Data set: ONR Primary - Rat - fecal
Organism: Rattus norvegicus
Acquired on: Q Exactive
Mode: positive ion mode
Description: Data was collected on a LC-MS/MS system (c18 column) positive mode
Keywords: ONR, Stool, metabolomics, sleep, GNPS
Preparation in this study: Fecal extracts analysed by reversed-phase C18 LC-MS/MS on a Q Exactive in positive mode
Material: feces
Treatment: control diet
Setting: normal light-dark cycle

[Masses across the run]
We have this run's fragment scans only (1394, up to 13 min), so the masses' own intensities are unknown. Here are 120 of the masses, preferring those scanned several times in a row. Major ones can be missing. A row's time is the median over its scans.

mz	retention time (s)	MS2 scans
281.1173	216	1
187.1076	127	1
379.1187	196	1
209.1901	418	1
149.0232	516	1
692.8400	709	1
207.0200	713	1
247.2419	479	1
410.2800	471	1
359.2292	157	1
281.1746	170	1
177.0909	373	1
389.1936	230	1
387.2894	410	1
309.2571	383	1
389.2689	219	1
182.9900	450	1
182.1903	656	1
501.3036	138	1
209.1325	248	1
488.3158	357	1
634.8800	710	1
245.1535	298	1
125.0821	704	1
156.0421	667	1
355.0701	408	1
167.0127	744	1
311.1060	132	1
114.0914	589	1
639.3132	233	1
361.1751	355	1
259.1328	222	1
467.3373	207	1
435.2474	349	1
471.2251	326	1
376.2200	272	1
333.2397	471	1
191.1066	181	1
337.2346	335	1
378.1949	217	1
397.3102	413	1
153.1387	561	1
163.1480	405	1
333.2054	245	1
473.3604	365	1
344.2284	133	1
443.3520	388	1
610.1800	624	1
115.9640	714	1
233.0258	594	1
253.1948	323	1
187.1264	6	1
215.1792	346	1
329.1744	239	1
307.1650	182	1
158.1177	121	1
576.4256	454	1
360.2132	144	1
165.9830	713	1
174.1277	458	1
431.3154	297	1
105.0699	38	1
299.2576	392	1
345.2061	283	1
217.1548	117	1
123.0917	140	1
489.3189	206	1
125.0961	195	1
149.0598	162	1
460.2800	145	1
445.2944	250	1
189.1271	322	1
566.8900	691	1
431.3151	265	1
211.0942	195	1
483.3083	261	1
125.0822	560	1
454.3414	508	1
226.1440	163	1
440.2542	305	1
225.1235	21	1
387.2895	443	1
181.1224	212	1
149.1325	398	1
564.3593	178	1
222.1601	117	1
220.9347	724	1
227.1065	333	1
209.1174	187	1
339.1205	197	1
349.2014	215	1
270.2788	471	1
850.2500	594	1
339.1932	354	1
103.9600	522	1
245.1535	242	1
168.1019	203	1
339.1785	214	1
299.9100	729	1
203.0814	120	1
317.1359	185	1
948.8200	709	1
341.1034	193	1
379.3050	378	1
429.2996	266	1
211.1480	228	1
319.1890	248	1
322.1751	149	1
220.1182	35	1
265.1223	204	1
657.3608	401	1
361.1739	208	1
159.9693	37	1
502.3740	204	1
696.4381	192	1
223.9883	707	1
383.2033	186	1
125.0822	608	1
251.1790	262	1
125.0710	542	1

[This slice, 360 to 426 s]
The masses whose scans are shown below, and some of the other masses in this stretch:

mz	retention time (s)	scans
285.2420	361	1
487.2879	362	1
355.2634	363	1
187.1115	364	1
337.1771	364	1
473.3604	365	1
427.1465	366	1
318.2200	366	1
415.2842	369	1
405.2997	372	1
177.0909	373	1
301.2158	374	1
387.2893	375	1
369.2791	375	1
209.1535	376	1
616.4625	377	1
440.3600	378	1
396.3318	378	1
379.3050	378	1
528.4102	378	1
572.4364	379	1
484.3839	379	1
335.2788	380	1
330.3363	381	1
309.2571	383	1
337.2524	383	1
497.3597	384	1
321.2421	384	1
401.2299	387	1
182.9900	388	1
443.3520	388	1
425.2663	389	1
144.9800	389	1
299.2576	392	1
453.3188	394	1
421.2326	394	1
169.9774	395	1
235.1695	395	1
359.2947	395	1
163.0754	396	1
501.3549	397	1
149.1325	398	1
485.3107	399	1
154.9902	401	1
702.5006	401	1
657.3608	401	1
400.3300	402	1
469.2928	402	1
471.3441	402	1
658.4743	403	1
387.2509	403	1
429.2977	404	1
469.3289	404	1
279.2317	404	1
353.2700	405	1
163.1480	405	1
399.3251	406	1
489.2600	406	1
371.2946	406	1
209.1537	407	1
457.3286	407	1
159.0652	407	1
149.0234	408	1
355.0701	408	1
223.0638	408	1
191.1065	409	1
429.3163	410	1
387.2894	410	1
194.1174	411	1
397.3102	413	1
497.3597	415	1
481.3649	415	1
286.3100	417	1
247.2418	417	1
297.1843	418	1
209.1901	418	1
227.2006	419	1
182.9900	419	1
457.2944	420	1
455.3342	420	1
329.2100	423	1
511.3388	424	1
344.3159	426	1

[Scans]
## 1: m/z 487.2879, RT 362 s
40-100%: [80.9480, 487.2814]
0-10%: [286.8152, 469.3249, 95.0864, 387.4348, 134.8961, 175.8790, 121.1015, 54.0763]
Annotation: Low-mass fragments fit 121.1015 C9H13+, 95.0864 C7H11+.

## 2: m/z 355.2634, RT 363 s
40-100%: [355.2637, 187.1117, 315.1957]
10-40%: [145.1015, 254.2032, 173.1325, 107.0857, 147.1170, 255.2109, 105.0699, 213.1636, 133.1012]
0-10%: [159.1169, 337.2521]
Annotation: C24H35O2+; most likely C24H38O4 as [M+H-2H2O]+. No structure assigned. Class: Steroids and steroid derivatives. This scan alone may not settle the call.
Assigned peaks:
  355.2637: precursor
  337.2521: C24H33O+ (H2O lost)
  255.2109: C19H27+
  254.2032: C19H26+•
  213.1636: C16H21+
  187.1117: C13H15O+
  173.1325: C13H17+
  159.1169: C12H15+
  147.1170: C11H15+
  145.1015: C11H13+
  133.1012: C10H13+
  107.0857: C8H11+
  105.0699: C8H9+

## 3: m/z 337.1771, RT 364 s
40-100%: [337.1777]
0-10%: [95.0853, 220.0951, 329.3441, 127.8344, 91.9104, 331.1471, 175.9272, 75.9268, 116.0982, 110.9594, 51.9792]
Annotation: Tentative composition C18H21N6O+. This scan alone may not settle the call.

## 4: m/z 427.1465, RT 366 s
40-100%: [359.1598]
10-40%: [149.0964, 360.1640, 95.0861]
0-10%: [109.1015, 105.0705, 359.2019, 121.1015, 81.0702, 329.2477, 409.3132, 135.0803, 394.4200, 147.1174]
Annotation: Low-mass fragments fit 149.0964 C10H13O+, 109.1015 C8H13+, 95.0861 C7H11+. Tentative formulas, best first: C26H23N2O2S+, score 0.17.

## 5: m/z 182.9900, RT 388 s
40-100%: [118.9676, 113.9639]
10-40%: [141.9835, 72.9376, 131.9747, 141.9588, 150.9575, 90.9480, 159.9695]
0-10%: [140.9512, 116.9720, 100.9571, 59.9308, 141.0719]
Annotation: Reads as inorganic or metal-containing ion.

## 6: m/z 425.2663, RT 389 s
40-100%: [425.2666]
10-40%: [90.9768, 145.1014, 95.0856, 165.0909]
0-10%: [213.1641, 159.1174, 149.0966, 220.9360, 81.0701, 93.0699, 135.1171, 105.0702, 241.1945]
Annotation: Low-mass fragments fit 159.1174 C12H15+, 149.0966 C10H13O+, 145.1014 C11H13+, 135.1171 C10H15+, 105.0702 C8H9+, 95.0856 C7H11+, 93.0699 C7H9+, 81.0701 C6H9+.

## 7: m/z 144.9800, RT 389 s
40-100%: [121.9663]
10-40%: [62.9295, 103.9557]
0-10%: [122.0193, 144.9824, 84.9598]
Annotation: Reads as inorganic or metal-containing ion.

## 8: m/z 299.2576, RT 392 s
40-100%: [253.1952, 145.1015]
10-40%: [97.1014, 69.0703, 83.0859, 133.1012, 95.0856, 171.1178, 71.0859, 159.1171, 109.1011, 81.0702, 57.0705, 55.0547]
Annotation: Composition C18H35O3+; not identified further. Class: Glycerolipids. This scan alone may not settle the call.
Assigned peaks:
  159.1171: C12H15+
  145.1015: C11H13+
  133.1012: C10H13+
  109.1011: C8H13+
  97.1014: C7H13+
  95.0856: C7H11+
  83.0859: C6H11+
  81.0702: C6H9+
  71.0859: C5H11+
  69.0703: C5H9+
  57.0705: C4H9+
  55.0547: C4H7+

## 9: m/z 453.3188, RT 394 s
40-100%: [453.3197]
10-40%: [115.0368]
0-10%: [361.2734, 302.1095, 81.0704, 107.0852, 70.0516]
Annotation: C24H46NaO6+; most likely C24H46O6 as [M+Na]+. No structure assigned.
Assigned peaks:
  453.3197: precursor
  115.0368: C3H8NaO3+

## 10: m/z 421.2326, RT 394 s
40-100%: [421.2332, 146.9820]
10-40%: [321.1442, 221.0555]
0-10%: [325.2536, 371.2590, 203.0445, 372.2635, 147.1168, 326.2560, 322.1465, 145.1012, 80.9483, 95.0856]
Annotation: [M+Na]+ of C18H39O7P; probably Tri(butoxyethyl)phosphate, CCCCOCCOP(=O)(OCCOCCCC)OCCOCCCC or a near isomer. Class: Organic phosphoric acids and derivatives.
Assigned peaks:
  421.2332: precursor
  321.1442: C12H27NaO6P+
  221.0555: C6H15NaO5P+
  203.0445: C6H13NaO4P+
  147.1168: C11H15+
  146.9820: C2H5NaO4P+
  145.1012: C11H13+
  95.0856: C7H11+
Structure candidates for C18H39O7P [M+Na]+, most likely first:
  Tri(butoxyethyl)phosphate, CCCCOCCOP(=O)(OCCOCCCC)OCCOCCCC (46%)
  tris[2-(2-methylpropoxy)ethyl] phosphate, CC(C)COCCOP(=O)(OCCOCC(C)C)OCCOCC(C)C (21%)
  tris[2-[(2-methylpropan-2-yl)oxy]ethyl] phosphate, CC(C)(C)OCCOP(=O)(OCCOC(C)(C)C)OCCOC(C)(C)C (4%)
  none of these (29%)

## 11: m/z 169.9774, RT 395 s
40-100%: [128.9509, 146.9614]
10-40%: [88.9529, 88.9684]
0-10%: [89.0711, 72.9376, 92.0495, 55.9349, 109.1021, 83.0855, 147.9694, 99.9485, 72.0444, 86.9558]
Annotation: Reads as inorganic or metal-containing ion.

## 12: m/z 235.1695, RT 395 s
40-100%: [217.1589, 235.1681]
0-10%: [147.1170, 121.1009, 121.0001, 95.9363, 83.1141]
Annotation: [M+H]+ of C15H22O2; a weak lead is Valerenic acid, CC(=CC1CCC(C)C2CCC(C)=C12)C(=O)O or something close to it.
Assigned peaks:
  235.1681: precursor
  217.1589: C15H21O+ (H2O lost)
  147.1170: C11H15+ (C4H8O2 lost)
  121.1009: C9H13+
Structure candidates for C15H22O2 [M+H]+, most likely first:
  Valerenic acid, CC(=CC1CCC(C)C2CCC(C)=C12)C(=O)O (34%)
  none of these (66%)

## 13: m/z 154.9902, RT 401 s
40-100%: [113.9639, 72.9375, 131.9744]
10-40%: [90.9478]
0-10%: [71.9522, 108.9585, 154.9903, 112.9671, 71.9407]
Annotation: Reads as inorganic or metal-containing ion.

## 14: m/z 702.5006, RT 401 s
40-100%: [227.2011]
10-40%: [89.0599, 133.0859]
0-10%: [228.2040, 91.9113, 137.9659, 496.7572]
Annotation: [M+NH4]+ of C34H68O13; probably CCCCCCCCCCCC(=O)OCCOCCOCCOCCOCCOCCOCCOCCOCCOCCOCCO or a near isomer. Class: Fatty Acyls.
Assigned peaks:
  227.2011: C14H27O2+
  133.0859: C6H13O3+
  89.0599: C4H9O2+

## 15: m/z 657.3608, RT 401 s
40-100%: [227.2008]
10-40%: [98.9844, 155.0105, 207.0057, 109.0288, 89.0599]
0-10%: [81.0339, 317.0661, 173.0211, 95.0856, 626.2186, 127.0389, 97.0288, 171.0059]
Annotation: Low-mass fragments fit 109.0288 C6H5O2+, 97.0288 C5H5O2+, 95.0856 C7H11+, 89.0599 C4H9O2+, 81.0339 C5H5O+. Possible markers: 89.0599 (polyethylene glycol unit). Tentative formulas, best first: C30H58O13P+, score 0.26; C35H54NaO10+, score 0.11.

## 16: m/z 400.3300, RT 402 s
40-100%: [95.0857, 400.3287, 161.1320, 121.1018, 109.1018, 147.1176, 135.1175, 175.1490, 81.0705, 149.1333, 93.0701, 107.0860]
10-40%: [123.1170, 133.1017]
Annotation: Low-mass fragments fit 161.1320 C12H17+, 149.1333 C11H17+, 147.1176 C11H15+, 135.1175 C10H15+, 133.1017 C10H13+, 123.1170 C9H15+, 121.1018 C9H13+, 109.1018 C8H13+, 107.0860 C8H11+, 95.0857 C7H11+, 93.0701 C7H9+, 81.0705 C6H9+.

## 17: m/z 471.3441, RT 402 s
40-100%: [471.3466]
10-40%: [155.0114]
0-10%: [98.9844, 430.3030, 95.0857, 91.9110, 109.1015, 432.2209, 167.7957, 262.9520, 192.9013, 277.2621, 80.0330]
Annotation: Tentative composition C28H48NaO4+. This scan alone may not settle the call.

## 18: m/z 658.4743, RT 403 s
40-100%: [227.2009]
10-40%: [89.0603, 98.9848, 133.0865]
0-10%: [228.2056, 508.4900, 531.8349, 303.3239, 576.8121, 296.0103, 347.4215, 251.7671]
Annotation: [M+NH4]+ of C32H64O12; probably CCCCCCCCCCCC(=O)OCCOCCOCCOCCOCCOCCOCCOCCOCCOCCO or a near isomer. Class: Fatty Acyls.
Assigned peaks:
  227.2009: C14H27O2+
  133.0865: C6H13O3+
  89.0603: C4H9O2+

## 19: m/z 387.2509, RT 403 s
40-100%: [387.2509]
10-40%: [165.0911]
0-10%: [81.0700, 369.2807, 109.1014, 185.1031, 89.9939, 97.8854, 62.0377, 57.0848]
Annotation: Tentative composition C22H36NaO4+.
Assigned peaks:
  387.2509: precursor
  165.0911: C10H13O2+
  109.1014: C8H13+
  81.0700: C6H9+

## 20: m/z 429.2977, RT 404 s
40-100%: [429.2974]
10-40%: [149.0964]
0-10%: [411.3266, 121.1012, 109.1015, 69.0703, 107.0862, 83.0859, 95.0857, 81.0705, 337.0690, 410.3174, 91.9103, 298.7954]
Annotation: Tentative composition C25H42NaO4+.
Assigned peaks:
  429.2974: precursor
  149.0964: C10H13O+
  121.1012: C9H13+
  109.1015: C8H13+
  107.0862: C8H11+
  95.0857: C7H11+
  83.0859: C6H11+
  81.0705: C6H9+
  69.0703: C5H9+

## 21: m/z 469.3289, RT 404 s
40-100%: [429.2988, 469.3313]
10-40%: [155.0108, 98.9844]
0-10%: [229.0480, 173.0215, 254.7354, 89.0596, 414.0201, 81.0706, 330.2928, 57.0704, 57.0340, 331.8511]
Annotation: Tentative formulas, best first: C23H50O7P+, score 0.58; C28H46NaO4+, score 0.11. If right, neutral C23H49O7P, [M+H]+. Under C23H50O7P+: assigned product ions: 429.2988 C20H46O7P+, 155.0108 C3H8O5P+, 98.9844 H4O4P+.

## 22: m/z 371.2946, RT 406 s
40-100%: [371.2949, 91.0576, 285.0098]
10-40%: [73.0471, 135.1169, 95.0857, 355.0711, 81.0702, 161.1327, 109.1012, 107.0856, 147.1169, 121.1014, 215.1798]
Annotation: Composition C25H39O2+; not identified further. Class: Steroids and steroid derivatives.
Assigned peaks:
  371.2949: precursor
  215.1798: C16H23+
  161.1327: C12H17+
  147.1169: C11H15+
  135.1169: C10H15+
  121.1014: C9H13+
  109.1012: C8H13+
  107.0856: C8H11+
  95.0857: C7H11+
  81.0702: C6H9+

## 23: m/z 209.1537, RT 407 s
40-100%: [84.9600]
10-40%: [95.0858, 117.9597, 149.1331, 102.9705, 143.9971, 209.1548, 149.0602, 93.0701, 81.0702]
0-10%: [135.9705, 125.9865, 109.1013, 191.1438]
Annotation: Composition C13H21O2+; not identified further. Some main peaks are unassigned, so the spectrum may be mixed.

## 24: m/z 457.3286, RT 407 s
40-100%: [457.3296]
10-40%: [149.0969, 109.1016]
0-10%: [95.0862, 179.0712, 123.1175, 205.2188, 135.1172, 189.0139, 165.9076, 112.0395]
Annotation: C27H46NaO4+; most likely C27H46O4 as [M+Na]+. No structure assigned. Class: Steroids and steroid derivatives. Another ion of the same compound would help confirm this.
Assigned peaks:
  457.3296: precursor
  179.0712: C10H11O3+
  149.0969: C10H13O+
  135.1172: C10H15+
  123.1175: C9H15+
  109.1016: C8H13+
  95.0862: C7H11+

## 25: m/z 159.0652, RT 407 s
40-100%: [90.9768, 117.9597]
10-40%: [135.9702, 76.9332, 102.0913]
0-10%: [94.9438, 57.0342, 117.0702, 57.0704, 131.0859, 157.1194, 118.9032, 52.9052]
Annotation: Reads as inorganic or metal-containing ion.

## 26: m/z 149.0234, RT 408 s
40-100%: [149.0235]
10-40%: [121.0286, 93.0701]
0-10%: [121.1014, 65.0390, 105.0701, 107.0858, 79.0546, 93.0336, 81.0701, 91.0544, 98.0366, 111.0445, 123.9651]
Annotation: Composition C8H5O3+; not identified further.

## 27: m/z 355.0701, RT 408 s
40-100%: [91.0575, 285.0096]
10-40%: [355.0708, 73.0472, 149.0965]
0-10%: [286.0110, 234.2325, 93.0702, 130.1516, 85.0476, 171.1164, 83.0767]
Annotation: Reads as siloxane background ion.

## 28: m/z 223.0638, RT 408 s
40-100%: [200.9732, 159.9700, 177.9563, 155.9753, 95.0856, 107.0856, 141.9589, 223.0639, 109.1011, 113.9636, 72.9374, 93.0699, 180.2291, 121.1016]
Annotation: Reads as inorganic or metal-containing ion. This scan alone may not settle the call.

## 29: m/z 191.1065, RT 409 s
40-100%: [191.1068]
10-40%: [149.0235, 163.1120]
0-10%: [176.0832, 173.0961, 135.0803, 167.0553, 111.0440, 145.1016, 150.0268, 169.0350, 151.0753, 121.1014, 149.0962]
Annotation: Tentative composition C12H15O2+. This scan alone may not settle the call.
Assigned peaks:
  191.1068: precursor
  176.0832: C11H12O2+•
  173.0961: C12H13O+ (H2O lost)
  163.1120: C11H15O+ (CO lost)
  151.0753: C9H11O2+ (C3H4 lost)
  149.0962: C10H13O+ (C2H2O lost)
  145.1016: C11H13+ (CH2O2 lost)
  135.0803: C9H11O+ (C3H4O lost)
  121.1014: C9H13+ (C3H2O2 lost)
  111.0440: C6H7O2+ (C6H8 lost)

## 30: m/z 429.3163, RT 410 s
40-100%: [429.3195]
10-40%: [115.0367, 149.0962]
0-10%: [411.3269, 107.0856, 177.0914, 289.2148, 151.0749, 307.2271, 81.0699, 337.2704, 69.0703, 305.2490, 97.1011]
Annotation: Tentative composition C22H46NaO6+. This scan alone may not settle the call.
Assigned peaks:
  429.3195: precursor
  337.2704: C19H38NaO3+ (C3H8O3 lost)
  305.2490: C20H33O2+
  151.0749: C9H11O2+
  149.0962: C10H13O+
  115.0367: C3H8NaO3+
  107.0856: C8H11+
  97.1011: C7H13+
  81.0699: C6H9+
  69.0703: C5H9+

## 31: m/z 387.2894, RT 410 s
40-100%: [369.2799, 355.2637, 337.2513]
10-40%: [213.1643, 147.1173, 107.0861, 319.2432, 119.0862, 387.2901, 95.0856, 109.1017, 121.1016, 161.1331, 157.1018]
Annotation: [M+H-2H2O]+ of C25H42O5; a weak lead is Cholic Acid, Methyl Ester, COC(=O)CCC(C)C1CCC2C3C(O)CC4CC(O)CCC4(C)C3CC(O)C12C or something close to it. Class: Steroids and steroid derivatives.
Assigned peaks:
  387.2901: precursor
  369.2799: C25H37O2+ (H2O lost)
  355.2637: C24H35O2+ (CH4O lost)
  337.2513: C24H33O+
  319.2432: C24H31+
  213.1643: C16H21+
  161.1331: C12H17+
  157.1018: C12H13+
  147.1173: C11H15+
  121.1016: C9H13+
  119.0862: C9H11+
  109.1017: C8H13+
  107.0861: C8H11+
  95.0856: C7H11+

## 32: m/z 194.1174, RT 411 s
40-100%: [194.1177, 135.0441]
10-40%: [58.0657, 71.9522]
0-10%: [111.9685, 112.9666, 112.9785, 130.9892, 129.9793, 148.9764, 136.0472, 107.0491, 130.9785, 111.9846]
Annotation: C11H16NO2+; most likely C11H16NO2 as [M]+. No structure assigned.
Assigned peaks:
  194.1177: precursor
  135.0441: C8H7O2+ (C3H9N lost)
  58.0657: C3H8N+
Structure candidates for C11H16NO2 [M]+, most likely first:
  (4-carboxyphenyl)methyl-trimethylazanium, C[N+](C)(C)Cc1ccc(C(=O)O)cc1 (48%)
  (3-carboxyphenyl)methyl-trimethylazanium, C[N+](C)(C)Cc1cccc(C(=O)O)c1 (3%)
  none of these (49%)

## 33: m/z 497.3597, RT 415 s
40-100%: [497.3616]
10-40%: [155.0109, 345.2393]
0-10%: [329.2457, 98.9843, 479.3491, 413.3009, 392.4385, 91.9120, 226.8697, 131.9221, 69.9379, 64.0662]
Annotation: Tentative composition C30H50NaO4+.
Assigned peaks:
  497.3616: precursor
  479.3491: C30H48NaO3+ (H2O lost)
  413.3009: C25H42NaO3+ (C5H8O lost)
  345.2393: C20H34NaO3+
  329.2457: C20H34NaO2+
Structure candidates for C30H50O4 [M+Na]+, most likely first:
  Bryodulcosigenin, CC(CCC(O)C(C)(C)O)C1CCC2(C)C3CC=C4C(CCC(O)C4(C)C)C3(C)C(=O)CC12C (44%)
  none of these (56%)

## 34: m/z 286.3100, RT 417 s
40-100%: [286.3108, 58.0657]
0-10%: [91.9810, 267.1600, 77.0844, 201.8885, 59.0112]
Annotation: Tentative composition C18H40NO+.
Assigned peaks:
  286.3108: precursor
  58.0657: C3H8N+

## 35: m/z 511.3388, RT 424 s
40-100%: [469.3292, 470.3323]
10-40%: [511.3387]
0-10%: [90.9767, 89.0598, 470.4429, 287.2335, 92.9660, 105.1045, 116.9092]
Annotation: Tentative composition C30H48NaO5+.
Assigned peaks:
  511.3387: precursor
  469.3292: C28H46NaO4+ (C2H2O lost)
  287.2335: C18H32NaO+

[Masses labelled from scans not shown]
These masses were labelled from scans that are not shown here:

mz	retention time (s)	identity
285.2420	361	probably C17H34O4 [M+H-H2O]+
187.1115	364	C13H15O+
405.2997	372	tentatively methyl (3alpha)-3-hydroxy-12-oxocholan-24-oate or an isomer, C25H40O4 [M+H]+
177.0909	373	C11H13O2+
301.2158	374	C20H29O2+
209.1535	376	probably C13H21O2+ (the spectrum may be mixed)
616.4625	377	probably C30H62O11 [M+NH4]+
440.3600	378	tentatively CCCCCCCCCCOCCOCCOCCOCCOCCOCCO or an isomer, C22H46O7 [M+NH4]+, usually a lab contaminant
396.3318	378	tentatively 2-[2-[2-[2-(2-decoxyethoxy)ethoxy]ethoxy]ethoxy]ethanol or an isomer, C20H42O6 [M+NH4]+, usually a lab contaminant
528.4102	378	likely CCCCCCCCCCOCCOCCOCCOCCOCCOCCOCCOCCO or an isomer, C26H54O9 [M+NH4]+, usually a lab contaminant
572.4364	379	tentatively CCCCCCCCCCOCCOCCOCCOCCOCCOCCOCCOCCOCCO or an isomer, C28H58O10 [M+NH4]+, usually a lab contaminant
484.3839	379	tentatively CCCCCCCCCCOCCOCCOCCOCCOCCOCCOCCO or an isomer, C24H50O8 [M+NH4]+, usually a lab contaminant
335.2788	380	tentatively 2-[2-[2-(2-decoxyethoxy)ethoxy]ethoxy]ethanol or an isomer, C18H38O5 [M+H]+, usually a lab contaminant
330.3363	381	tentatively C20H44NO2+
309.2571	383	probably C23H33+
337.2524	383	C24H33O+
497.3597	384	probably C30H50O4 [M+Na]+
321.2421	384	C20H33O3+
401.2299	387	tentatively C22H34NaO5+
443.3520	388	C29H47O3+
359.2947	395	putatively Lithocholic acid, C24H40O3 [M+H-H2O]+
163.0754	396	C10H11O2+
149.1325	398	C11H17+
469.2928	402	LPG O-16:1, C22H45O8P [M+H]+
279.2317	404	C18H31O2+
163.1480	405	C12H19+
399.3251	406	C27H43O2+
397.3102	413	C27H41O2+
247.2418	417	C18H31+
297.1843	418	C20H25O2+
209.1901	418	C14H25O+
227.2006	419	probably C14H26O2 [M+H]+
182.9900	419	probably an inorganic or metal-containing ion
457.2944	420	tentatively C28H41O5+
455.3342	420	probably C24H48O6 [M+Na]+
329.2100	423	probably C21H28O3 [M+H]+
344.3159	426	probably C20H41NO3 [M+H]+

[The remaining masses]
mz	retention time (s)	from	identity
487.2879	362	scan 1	unknown
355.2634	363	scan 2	probably C24H38O4 [M+H-2H2O]+
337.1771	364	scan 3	tentatively C18H21N6O+
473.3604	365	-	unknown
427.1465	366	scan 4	unknown
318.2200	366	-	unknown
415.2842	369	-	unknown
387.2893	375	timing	probably [M+H-H2O]+ of the molecule that gives 405.2997 (C25H40O4)
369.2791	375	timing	probably [M+H-2H2O]+ of the molecule that gives 405.2997 (C25H40O4)
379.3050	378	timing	probably [M+H]+ of the molecule that gives 396.3318 (C20H42O6), usually a lab contaminant
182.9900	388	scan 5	probably an inorganic or metal-containing ion
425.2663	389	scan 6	unknown
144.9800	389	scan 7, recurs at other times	probably an inorganic or metal-containing ion (perhaps background, or a peak's tail)
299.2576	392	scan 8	probably C18H35O3+
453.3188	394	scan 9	probably C24H46O6 [M+Na]+
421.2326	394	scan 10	likely Tri(butoxyethyl)phosphate or an isomer, C18H39O7P [M+Na]+, usually a lab contaminant
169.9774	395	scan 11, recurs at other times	probably an inorganic or metal-containing ion (perhaps background, or a peak's tail)
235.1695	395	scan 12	tentatively Valerenic acid or an isomer, C15H22O2 [M+H]+
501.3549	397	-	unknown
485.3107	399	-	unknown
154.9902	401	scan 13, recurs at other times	probably an inorganic or metal-containing ion (perhaps background, or a peak's tail)
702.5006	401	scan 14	likely CCCCCCCCCCCC(=O)OCCOCCOCCOCCOCCOCCOCCOCCOCCOCCOCCO or an isomer, C34H68O13 [M+NH4]+, usually a lab contaminant
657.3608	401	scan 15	unknown
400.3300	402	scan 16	unknown
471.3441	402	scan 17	tentatively C28H48NaO4+
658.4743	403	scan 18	likely CCCCCCCCCCCC(=O)OCCOCCOCCOCCOCCOCCOCCOCCOCCOCCO or an isomer, C32H64O12 [M+NH4]+, usually a lab contaminant
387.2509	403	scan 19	tentatively C22H36NaO4+
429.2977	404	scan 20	tentatively C25H42NaO4+
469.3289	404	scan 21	unknown
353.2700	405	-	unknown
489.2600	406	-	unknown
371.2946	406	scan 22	C25H39O2+
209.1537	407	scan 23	probably C13H21O2+ (the spectrum may be mixed)
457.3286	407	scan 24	probably C27H46O4 [M+Na]+
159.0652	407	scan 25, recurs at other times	probably an inorganic or metal-containing ion (perhaps background, or a peak's tail)
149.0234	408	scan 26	probably C8H5O3+
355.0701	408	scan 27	probably a siloxane background ion
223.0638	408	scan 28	probably an inorganic or metal-containing ion
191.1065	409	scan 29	tentatively C12H15O2+
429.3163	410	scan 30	tentatively C22H46NaO6+
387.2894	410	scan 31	tentatively Cholic Acid, Methyl Ester or an isomer, C25H42O5 [M+H-2H2O]+
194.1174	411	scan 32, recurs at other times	probably C11H16NO2 [M]+ (perhaps background, or a peak's tail)
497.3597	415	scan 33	tentatively C30H50NaO4+
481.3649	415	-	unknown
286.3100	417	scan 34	tentatively C18H40NO+
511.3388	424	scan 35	tentatively C30H48NaO5+

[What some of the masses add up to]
- At 372 s, 3 masses probably come from one molecule, tentatively methyl (3alpha)-3-hydroxy-12-oxocholan-24-oate or an isomer (C25H40O4): 405.2997 [M+H]+, 387.2893 [M+H-H2O]+ and 369.2791 [M+H-2H2O]+.
- At 378 s, 2 masses probably come from one molecule, tentatively 2-[2-[2-[2-(2-decoxyethoxy)ethoxy]ethoxy]ethoxy]ethanol or an isomer (C20H42O6), usually a lab contaminant: 396.3318 [M+NH4]+ and 379.3050 [M+H]+.